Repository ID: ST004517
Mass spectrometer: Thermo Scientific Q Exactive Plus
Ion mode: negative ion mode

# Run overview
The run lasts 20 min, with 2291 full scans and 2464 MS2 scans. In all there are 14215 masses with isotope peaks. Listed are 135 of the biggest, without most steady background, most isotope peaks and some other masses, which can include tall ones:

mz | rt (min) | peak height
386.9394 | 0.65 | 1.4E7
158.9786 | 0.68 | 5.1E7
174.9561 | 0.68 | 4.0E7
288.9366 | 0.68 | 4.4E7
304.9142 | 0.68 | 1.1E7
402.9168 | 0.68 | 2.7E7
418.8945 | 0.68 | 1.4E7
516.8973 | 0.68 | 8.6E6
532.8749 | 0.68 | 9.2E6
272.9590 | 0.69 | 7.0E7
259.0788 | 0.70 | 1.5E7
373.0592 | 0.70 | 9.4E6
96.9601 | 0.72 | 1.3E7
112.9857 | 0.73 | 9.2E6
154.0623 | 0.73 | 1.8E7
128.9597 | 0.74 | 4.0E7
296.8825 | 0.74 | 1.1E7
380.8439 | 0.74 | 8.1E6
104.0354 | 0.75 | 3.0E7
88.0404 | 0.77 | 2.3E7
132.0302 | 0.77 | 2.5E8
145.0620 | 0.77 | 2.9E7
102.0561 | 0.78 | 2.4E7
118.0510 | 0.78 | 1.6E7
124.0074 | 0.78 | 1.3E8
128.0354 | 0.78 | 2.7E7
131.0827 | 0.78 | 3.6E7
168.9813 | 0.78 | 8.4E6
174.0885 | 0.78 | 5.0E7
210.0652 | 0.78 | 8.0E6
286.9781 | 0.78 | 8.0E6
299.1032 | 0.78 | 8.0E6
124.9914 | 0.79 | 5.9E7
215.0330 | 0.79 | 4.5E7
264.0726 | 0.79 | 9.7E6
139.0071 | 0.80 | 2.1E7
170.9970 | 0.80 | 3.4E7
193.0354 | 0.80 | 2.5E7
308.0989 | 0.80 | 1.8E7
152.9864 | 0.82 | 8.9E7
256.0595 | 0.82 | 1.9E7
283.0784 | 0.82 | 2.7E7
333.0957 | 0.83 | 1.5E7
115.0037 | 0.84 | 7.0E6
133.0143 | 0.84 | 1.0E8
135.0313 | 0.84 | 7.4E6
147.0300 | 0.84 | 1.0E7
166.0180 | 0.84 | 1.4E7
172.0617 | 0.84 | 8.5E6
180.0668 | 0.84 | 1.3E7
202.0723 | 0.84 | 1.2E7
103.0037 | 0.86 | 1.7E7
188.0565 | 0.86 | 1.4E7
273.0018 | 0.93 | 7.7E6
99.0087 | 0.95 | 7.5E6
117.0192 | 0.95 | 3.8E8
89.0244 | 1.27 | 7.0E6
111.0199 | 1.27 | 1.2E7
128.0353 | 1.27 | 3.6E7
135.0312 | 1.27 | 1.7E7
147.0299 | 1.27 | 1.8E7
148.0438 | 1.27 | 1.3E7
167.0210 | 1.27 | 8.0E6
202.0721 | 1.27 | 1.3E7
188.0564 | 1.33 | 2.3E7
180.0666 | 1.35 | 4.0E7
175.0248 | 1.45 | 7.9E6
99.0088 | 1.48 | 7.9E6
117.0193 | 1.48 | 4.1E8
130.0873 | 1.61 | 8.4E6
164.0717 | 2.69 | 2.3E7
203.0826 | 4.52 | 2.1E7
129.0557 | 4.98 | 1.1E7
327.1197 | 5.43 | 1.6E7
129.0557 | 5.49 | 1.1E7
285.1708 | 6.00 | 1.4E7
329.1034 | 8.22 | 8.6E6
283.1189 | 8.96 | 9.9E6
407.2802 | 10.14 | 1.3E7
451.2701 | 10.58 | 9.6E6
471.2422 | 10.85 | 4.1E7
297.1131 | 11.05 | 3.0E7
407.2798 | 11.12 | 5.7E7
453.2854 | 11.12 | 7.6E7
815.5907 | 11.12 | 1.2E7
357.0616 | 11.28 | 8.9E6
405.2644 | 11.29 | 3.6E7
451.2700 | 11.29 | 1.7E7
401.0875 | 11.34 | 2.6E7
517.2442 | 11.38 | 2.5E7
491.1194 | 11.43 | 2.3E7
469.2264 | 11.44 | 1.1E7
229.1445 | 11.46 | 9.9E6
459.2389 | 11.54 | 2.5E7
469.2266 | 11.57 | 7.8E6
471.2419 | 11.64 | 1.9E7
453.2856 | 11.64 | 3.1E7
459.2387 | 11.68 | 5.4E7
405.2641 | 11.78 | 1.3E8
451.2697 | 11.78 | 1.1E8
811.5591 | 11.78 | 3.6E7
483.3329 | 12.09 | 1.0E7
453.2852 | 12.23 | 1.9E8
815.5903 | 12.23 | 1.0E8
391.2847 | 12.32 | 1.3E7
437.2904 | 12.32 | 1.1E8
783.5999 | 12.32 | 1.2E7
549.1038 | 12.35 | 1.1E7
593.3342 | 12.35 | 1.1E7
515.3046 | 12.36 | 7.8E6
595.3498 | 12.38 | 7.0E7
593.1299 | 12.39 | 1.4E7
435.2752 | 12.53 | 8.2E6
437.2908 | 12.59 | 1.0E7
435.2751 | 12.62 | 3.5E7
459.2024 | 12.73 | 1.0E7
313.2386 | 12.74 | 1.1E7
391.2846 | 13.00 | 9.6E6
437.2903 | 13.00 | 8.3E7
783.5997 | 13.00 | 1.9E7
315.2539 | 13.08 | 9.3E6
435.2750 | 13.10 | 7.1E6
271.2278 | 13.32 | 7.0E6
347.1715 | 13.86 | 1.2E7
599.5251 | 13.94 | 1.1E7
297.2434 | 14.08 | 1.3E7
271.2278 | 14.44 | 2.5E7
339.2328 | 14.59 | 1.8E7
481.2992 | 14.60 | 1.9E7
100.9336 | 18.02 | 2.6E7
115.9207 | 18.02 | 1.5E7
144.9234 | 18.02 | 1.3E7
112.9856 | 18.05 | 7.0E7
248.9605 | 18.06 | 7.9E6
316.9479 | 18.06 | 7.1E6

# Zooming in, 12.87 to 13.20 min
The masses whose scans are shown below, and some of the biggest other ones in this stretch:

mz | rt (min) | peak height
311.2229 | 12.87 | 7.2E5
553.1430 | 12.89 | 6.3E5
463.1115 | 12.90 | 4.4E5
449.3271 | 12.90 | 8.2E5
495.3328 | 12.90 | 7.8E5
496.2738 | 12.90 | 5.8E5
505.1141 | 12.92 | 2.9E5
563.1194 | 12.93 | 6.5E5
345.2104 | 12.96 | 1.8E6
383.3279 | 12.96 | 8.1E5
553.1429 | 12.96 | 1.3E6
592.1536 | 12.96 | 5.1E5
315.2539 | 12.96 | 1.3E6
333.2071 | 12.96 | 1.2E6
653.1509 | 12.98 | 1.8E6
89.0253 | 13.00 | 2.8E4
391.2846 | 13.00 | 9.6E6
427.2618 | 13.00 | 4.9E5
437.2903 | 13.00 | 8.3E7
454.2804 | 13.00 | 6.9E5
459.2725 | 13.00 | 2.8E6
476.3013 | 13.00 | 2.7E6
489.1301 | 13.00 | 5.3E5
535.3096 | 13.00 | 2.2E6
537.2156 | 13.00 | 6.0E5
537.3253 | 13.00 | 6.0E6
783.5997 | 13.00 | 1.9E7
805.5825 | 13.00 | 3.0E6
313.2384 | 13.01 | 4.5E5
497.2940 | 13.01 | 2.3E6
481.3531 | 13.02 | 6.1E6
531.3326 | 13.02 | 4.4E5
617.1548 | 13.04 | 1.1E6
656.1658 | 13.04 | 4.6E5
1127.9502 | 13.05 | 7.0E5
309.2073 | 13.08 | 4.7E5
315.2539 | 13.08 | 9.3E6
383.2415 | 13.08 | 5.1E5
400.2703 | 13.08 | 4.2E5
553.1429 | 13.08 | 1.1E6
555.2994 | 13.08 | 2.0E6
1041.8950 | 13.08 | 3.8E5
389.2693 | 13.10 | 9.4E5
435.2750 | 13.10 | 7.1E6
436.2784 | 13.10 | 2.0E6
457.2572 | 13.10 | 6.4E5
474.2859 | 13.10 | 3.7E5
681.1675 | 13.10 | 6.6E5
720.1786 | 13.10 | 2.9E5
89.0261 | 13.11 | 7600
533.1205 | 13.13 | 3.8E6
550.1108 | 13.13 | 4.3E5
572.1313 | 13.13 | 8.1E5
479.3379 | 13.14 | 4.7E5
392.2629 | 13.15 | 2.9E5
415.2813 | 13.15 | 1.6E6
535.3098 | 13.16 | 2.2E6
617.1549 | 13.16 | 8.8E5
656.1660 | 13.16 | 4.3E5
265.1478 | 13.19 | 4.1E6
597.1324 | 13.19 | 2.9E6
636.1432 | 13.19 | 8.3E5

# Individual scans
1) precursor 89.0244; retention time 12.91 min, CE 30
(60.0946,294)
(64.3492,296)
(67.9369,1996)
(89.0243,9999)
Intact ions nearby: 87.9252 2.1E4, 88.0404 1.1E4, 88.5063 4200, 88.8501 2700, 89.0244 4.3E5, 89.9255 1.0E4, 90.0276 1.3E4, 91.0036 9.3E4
Composition C3H5O3-; not identified further. This scan alone may not settle the call.

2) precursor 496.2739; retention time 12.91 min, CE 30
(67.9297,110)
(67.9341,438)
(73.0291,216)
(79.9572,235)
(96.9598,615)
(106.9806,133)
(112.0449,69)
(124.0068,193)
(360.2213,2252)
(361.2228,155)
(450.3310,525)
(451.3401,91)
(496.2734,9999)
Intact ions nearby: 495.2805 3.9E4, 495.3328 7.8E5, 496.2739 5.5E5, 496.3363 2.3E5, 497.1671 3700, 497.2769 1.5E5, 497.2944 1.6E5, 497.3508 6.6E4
Tentative composition C26H42NO6S-.
Peak formulas, by exact mass:
73.0291 C3H5O2-
96.9598 HO4S-
106.9806 C2H3O3S-
124.0068 C2H6NO3S-
360.2213 C18H34NO4S-
496.2734 C26H42NO6S- precursor

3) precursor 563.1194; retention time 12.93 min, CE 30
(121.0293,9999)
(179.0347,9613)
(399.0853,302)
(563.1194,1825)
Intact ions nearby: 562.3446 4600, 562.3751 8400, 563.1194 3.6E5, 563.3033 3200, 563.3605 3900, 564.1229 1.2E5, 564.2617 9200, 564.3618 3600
Ion C29H23O12-, likely [M-H]- of C29H24O12; structure open.
Peak formulas, by exact mass:
121.0293 C7H5O2-
179.0347 C9H7O4-
563.1194 C29H23O12- precursor

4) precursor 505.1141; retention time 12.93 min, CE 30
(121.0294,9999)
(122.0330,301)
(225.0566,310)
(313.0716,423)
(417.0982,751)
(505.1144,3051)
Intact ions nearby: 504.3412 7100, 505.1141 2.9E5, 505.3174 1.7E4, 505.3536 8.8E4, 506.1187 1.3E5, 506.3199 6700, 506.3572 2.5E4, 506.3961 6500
Tentative composition C27H21O10-.
Peak formulas, by exact mass:
121.0294 C7H5O2-
313.0716 C17H13O6-
417.0982 C24H17O7- loss of C3H4O3
505.1144 C27H21O10- precursor

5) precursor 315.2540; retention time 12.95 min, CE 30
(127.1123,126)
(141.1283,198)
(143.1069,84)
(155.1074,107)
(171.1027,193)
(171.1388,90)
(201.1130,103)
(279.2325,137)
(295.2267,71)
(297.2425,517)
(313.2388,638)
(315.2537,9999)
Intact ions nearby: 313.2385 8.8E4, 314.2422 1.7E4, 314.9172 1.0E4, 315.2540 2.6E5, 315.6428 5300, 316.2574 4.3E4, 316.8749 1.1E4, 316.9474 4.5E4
Putatively 9,10-Dihydroxystearic acid (C18H36O4, [M-H]-): CCCCCCCCC(O)C(O)CCCCCCCC(=O)O Shorthand FA 18:0;O2. Branching and double-bond position are not determined by this spectrum.
Peak formulas, by exact mass:
127.1123 C8H15O-
141.1283 C9H17O-
155.1074 C9H15O2-
171.1027 C9H15O3-
171.1388 C10H19O2-
201.1130 C10H17O4-
279.2325 C18H31O2- loss of 2 H2O
297.2425 C18H33O3- loss of H2O
315.2537 C18H35O4- precursor

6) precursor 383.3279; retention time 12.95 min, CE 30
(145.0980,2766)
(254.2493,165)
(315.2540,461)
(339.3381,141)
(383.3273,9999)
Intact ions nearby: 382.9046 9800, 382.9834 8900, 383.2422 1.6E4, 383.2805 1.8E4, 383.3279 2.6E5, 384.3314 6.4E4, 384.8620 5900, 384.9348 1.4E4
[M-H]- of C22H44N2O3; a weak lead is 2-amino-6-(hexadecanoylamino)hexanoic acid, CCCCCCCCCCCCCCCC(=O)NCCCCC(N)C(=O)O or something close to it. Likely class: Carboxylic acids and derivatives.
Peak formulas, by exact mass:
145.0980 C6H13N2O2-
254.2493 C16H32NO-
339.3381 C21H43N2O- loss of CO2
383.3273 C22H43N2O3- precursor

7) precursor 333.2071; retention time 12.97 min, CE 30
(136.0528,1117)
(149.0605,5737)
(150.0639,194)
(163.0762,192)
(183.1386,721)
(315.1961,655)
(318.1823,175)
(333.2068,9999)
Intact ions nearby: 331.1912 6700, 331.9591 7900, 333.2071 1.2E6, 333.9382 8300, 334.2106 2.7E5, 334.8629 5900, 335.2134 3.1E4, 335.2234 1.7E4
Tentatively 7'-Carboxy-gamma-chromanol, Cc1c(O)cc2c(c1C)OC(C)(CCCC(C)CCC(=O)O)CC2 (C20H30O4, [M-H]-).
Chance of each structure for C20H30O4 [M-H]-:
7'-Carboxy-gamma-chromanol, Cc1c(O)cc2c(c1C)OC(C)(CCCC(C)CCC(=O)O)CC2, p=0.56
something else, p=0.44
Peak formulas, by exact mass:
136.0528 C8H8O2-•
149.0605 C9H9O2-
183.1386 C11H19O2-
315.1961 C20H27O3- loss of H2O
333.2068 C20H29O4- precursor

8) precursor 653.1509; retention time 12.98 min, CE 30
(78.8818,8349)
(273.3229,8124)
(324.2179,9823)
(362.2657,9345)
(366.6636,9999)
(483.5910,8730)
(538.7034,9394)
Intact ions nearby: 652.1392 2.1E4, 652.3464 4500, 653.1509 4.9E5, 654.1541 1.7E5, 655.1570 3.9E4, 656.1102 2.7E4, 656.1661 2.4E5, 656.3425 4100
Tentative composition C32H29O15-. This scan alone may not settle the call. Much of the strong signal is not assigned to this ion.

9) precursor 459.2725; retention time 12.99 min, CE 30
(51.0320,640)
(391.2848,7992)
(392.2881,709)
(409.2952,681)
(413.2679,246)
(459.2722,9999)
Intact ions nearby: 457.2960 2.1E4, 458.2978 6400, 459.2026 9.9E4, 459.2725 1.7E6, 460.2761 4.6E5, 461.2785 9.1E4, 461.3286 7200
Composition C25H40NaO6-; not identified further. Another ion of the same compound would help confirm this.
Peak formulas, by exact mass:
391.2848 C24H39O4- loss of CHNaO2
459.2722 C25H40NaO6- precursor

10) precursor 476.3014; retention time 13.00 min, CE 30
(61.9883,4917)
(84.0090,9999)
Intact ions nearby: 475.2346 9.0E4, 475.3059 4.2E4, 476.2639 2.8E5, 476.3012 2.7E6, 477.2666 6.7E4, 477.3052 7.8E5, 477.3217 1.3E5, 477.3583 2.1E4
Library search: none. Ranked ion formulas (unconfirmed): C27H42NO6- 0.88.

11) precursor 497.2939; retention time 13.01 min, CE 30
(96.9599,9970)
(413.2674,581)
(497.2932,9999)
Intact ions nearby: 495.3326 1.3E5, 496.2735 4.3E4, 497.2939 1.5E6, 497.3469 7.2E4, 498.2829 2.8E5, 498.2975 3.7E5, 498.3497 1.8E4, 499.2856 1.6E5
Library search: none. Ranked ion formulas (unconfirmed): C27H45O6S- 0.24.

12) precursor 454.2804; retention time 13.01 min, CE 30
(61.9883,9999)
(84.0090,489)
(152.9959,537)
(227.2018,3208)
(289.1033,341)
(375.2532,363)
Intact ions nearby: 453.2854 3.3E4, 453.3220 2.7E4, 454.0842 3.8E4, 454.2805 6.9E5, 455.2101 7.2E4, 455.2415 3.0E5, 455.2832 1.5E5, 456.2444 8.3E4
Tentative composition C24H40NO7-. This scan alone may not settle the call.
Peak formulas, by exact mass:
84.0090 C3H2NO2-
227.2018 C14H27O2-

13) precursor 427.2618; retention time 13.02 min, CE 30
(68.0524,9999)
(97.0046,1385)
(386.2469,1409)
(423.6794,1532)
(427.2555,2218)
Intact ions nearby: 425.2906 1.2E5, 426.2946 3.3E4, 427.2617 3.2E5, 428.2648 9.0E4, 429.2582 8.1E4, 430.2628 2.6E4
Composition C24H40ClO4-; not identified further. This scan alone may not settle the call. Much of the strong signal is not assigned to this ion.

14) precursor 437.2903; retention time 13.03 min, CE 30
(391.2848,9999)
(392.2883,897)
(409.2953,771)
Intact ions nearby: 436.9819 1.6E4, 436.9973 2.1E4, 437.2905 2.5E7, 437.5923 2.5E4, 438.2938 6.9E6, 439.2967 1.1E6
Appears at about the same time as scan 13, and the two masses fit one molecule, C24H40O4, as [M+Cl]- there and [M+HCOO]- here. That would make the ion C25H41O6-.
Peak formulas, by exact mass:
391.2848 C24H39O4- loss of CH2O2
409.2953 C24H41O5- loss of CO

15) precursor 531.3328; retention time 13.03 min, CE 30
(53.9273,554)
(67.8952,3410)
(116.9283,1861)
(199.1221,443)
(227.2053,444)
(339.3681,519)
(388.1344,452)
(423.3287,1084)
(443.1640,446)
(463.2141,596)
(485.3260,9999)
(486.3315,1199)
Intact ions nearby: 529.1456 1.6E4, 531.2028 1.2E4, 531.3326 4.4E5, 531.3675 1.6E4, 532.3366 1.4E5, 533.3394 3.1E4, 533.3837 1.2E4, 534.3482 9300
Composition C31H47O7-; not identified further. Another ion of the same compound would help confirm this.
Peak formulas, by exact mass:
485.3260 C30H45O5- loss of CH2O2

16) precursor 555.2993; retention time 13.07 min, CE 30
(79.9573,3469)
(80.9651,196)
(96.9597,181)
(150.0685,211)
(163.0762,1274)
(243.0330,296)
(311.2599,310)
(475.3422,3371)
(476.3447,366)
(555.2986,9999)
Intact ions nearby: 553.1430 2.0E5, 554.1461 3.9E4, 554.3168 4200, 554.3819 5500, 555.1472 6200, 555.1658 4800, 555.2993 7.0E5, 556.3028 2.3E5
Ion C29H47O8S-, likely [M-H]- of C29H48O8S; structure open. Likely class: Prenol lipids.
Peak formulas, by exact mass:
80.9651 HO3S-
96.9597 HO4S-
163.0762 C10H11O2-
243.0330 C10H11O5S-
475.3422 C29H47O5- loss of SO3
555.2986 C29H47O8S- precursor

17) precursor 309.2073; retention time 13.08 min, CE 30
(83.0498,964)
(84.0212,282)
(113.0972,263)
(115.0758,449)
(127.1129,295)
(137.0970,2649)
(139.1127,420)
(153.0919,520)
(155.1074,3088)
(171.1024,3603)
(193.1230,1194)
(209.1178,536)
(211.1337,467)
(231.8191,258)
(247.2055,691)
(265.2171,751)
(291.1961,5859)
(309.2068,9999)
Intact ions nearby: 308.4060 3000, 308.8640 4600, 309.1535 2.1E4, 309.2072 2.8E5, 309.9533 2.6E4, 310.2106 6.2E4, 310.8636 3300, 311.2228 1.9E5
Ion C18H29O4-, likely [M-H]- of C18H30O4; structure open.
Peak formulas, by exact mass:
83.0498 C5H7O-
113.0972 C7H13O-
115.0758 C6H11O2-
127.1129 C8H15O-
137.0970 C9H13O-
139.1127 C9H15O-
153.0919 C9H13O2-
155.1074 C9H15O2-
171.1024 C9H15O3-
193.1230 C12H17O2-
209.1178 C12H17O3-
211.1337 C12H19O3- loss of C6H10O
247.2055 C17H27O- loss of CH2O3
265.2171 C17H29O2- loss of CO2
291.1961 C18H27O3- loss of H2O
309.2068 C18H29O4- precursor

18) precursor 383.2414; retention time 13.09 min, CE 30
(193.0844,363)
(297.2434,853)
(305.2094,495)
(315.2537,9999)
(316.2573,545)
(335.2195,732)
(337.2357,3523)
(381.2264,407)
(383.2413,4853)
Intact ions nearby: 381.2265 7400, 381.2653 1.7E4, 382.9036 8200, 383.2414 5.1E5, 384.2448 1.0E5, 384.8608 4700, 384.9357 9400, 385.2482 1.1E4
Tentative composition C19H36NaO6-. Another ion of the same compound would help confirm this.
Peak formulas, by exact mass:
297.2434 C18H33O3- loss of CH3NaO3
305.2094 C17H30NaO3- loss of C2H6O3
315.2537 C18H35O4- loss of CHNaO2
335.2195 C18H32NaO4- loss of CH4O2
337.2357 C18H34NaO4- loss of CH2O2
383.2413 C19H36NaO6- precursor

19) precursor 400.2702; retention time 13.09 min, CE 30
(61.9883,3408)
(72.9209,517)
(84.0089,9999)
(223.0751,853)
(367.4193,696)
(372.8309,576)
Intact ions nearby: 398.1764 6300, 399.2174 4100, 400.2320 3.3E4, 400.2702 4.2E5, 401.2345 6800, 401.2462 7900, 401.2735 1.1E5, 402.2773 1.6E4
Tentative composition C21H38NO6-.
Peak formulas, by exact mass:
84.0089 C3H2NO2-

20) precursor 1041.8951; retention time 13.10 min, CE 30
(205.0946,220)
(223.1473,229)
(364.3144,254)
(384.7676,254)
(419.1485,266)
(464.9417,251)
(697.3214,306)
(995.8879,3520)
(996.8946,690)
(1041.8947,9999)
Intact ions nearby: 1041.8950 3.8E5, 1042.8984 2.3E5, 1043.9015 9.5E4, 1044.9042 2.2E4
Tentative composition C61H122N2O8P-.
Peak formulas, by exact mass:
223.1473 C10H24O3P-
995.8879 C60H120N2O6P- loss of CH2O2
1041.8947 C61H122N2O8P- precursor

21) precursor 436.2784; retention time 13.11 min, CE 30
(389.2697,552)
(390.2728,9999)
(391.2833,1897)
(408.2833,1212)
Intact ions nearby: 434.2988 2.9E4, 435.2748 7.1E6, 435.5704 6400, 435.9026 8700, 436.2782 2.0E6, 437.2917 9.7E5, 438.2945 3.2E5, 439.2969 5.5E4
Composition C25H39O6-; not identified further. What was isolated is the M+1 isotope of that ion.

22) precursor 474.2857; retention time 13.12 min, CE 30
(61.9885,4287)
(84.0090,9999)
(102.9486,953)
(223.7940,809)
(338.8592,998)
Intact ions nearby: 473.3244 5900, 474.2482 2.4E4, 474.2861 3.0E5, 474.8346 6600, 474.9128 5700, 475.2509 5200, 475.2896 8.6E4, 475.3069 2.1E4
Tentative composition C27H40NO6-.
Peak formulas, by exact mass:
84.0090 C3H2NO2-

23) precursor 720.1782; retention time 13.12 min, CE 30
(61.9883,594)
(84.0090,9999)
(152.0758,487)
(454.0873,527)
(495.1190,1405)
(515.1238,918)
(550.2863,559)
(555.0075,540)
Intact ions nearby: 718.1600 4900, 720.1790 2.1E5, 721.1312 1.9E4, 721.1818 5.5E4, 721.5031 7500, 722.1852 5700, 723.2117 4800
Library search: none. Ranked ion formulas (unconfirmed): C25H39NO21P- 0.27.

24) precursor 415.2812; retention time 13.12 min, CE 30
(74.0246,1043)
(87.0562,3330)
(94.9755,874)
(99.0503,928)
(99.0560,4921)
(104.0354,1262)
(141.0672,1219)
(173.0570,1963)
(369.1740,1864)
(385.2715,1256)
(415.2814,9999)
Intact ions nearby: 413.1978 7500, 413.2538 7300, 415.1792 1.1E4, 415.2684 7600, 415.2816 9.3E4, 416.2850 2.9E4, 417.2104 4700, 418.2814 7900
Ion C21H39N2O6-, likely [M-H]- of C21H40N2O6; structure open. Likely class: Carboxylic acids and derivatives. This scan alone may not settle the call.
Chance of each structure for C21H40N2O6 [M-H]-:
CCCCCCCCCCCCCC(O)CC(=O)NCC(=O)NC(CO)C(=O)O (in silico), p=0.13
CC(C)CCCCCCCCCCC(O)CC(=O)NCC(=O)NC(CO)C(=O)O (in silico), p=0.03
something else, p=0.84
Peak formulas, by exact mass:
74.0246 C2H4NO2-
87.0562 C3H7N2O-
99.0560 C4H7N2O-
104.0354 C3H6NO3-
141.0672 C6H9N2O2-
173.0570 C6H9N2O4-
385.2715 C20H37N2O5- loss of CH2O
415.2814 C21H39N2O6- precursor

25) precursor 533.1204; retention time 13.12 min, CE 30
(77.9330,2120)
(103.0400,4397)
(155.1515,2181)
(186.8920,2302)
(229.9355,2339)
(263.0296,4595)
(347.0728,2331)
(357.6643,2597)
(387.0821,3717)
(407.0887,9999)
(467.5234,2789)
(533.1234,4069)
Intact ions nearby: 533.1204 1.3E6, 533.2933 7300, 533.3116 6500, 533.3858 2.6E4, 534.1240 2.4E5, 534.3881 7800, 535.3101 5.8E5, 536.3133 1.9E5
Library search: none. Ranked ion formulas (unconfirmed): C19H25N4O12S- 0.16.

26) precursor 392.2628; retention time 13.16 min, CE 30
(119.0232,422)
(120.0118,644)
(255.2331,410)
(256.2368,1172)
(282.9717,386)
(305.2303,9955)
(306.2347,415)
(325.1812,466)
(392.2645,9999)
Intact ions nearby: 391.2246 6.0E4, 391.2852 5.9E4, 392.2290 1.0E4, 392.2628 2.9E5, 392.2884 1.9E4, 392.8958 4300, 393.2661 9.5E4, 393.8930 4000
Ion C23H38NO2S-, likely [M-H]- of C23H39NO2S; structure open. Likely class: Prenol lipids.
Chance of each structure for C23H39NO2S [M-H]-:
S-geranylgeranyl-cysteine, CC(C)=CCCC(C)=CCCC(C)=CCCC(C)=CCSCC(N)C(=O)O, p=0.48
CC(C)=CCCC(C)=CCC(C=C(C)CCC=C(C)C)SCC(N)C(=O)O, p=0.09
something else, p=0.43
Peak formulas, by exact mass:
120.0118 C3H6NO2S-
255.2331 C16H31O2-
305.2303 C20H33S- loss of C3H5NO2
392.2645 C23H38NO2S- precursor

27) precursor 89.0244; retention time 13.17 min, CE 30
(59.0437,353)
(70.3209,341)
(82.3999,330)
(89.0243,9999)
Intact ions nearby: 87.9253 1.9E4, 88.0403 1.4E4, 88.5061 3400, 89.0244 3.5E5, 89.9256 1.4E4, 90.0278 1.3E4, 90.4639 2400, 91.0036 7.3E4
Tentative composition C3H5O3-. This scan alone may not settle the call.

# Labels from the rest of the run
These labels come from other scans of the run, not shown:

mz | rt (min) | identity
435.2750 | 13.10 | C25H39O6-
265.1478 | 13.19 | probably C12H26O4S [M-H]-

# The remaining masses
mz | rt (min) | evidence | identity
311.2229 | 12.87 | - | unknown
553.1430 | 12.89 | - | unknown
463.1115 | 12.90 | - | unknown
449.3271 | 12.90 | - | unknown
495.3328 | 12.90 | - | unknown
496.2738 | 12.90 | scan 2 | tentatively C26H42NO6S-
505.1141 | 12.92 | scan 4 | tentatively C27H21O10-
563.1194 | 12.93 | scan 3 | probably C29H24O12 [M-H]-
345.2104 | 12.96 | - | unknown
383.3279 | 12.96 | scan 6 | tentatively 2-amino-6-(hexadecanoylamino)hexanoic acid or an isomer, C22H44N2O3 [M-H]-
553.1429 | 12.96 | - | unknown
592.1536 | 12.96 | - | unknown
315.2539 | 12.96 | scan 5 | putatively 9,10-Dihydroxystearic acid or an isomer, C18H36O4 [M-H]-
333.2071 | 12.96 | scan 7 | tentatively 7'-Carboxy-gamma-chromanol, C20H30O4 [M-H]-
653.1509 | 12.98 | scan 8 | tentatively C32H29O15- (the spectrum may be mixed)
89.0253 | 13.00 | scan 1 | probably C3H5O3-
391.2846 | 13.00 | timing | probably [M-H]- of the molecule that gives 437.2903 (C24H40O4)
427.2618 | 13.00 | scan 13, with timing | probably [M+Cl]- of the molecule that gives 437.2903 (C24H40O4)
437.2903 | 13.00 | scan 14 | C25H41O6-, which with 391.2846, 427.2618, 454.2804 and 459.2725 fits [M+HCOO]- of C24H40O4
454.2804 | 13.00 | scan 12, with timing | probably [M+NO3]- of the molecule that gives 437.2903 (C24H40O4)
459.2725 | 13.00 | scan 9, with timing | probably [M-H+HCOONa]- of the molecule that gives 437.2903 (C24H40O4)
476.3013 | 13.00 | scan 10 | unknown
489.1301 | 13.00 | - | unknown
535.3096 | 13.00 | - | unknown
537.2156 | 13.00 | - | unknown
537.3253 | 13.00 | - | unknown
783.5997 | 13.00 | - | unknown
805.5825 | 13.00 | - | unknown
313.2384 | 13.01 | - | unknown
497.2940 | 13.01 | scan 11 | unknown
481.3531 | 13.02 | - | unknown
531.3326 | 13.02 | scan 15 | probably C31H47O7-
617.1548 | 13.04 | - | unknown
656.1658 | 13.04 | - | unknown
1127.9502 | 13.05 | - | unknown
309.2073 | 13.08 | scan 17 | probably C18H30O4 [M-H]-
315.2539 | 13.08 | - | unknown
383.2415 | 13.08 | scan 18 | tentatively C19H36NaO6-
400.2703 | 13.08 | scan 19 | tentatively C21H38NO6-
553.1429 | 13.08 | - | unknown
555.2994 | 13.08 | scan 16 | probably C29H48O8S [M-H]-
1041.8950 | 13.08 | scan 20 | tentatively C61H122N2O8P-
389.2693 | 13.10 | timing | probably [M-H]- of the molecule that gives 435.2750 (C24H38O4)
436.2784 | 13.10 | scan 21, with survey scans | probably an isotope peak of 435.2750
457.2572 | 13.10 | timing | probably [M-H+HCOONa]- of the molecule that gives 435.2750 (C24H38O4)
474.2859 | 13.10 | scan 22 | tentatively C27H40NO6-
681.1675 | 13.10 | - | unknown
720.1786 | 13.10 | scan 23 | unknown
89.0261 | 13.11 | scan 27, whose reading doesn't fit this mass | unknown
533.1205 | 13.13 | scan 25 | unknown
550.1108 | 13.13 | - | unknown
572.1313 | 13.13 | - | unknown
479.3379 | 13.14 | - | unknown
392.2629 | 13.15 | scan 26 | probably C23H39NO2S [M-H]-
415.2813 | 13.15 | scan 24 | probably C21H40N2O6 [M-H]-
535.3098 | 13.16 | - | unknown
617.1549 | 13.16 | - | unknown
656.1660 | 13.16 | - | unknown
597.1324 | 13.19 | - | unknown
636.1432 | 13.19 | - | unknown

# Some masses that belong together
- At 13.00 min, 5 masses probably come from one molecule, C24H40O4: 437.2903 [M+HCOO]-, 391.2846 [M-H]-, 427.2618 [M+Cl]-, 454.2804 [M+NO3]- and 459.2725 [M-H+HCOONa]-.
- At 13.10 min, 3 masses probably come from one molecule, C24H38O4: 435.2750 [M+HCOO]-, 389.2693 [M-H]- and 457.2572 [M-H+HCOONa]-.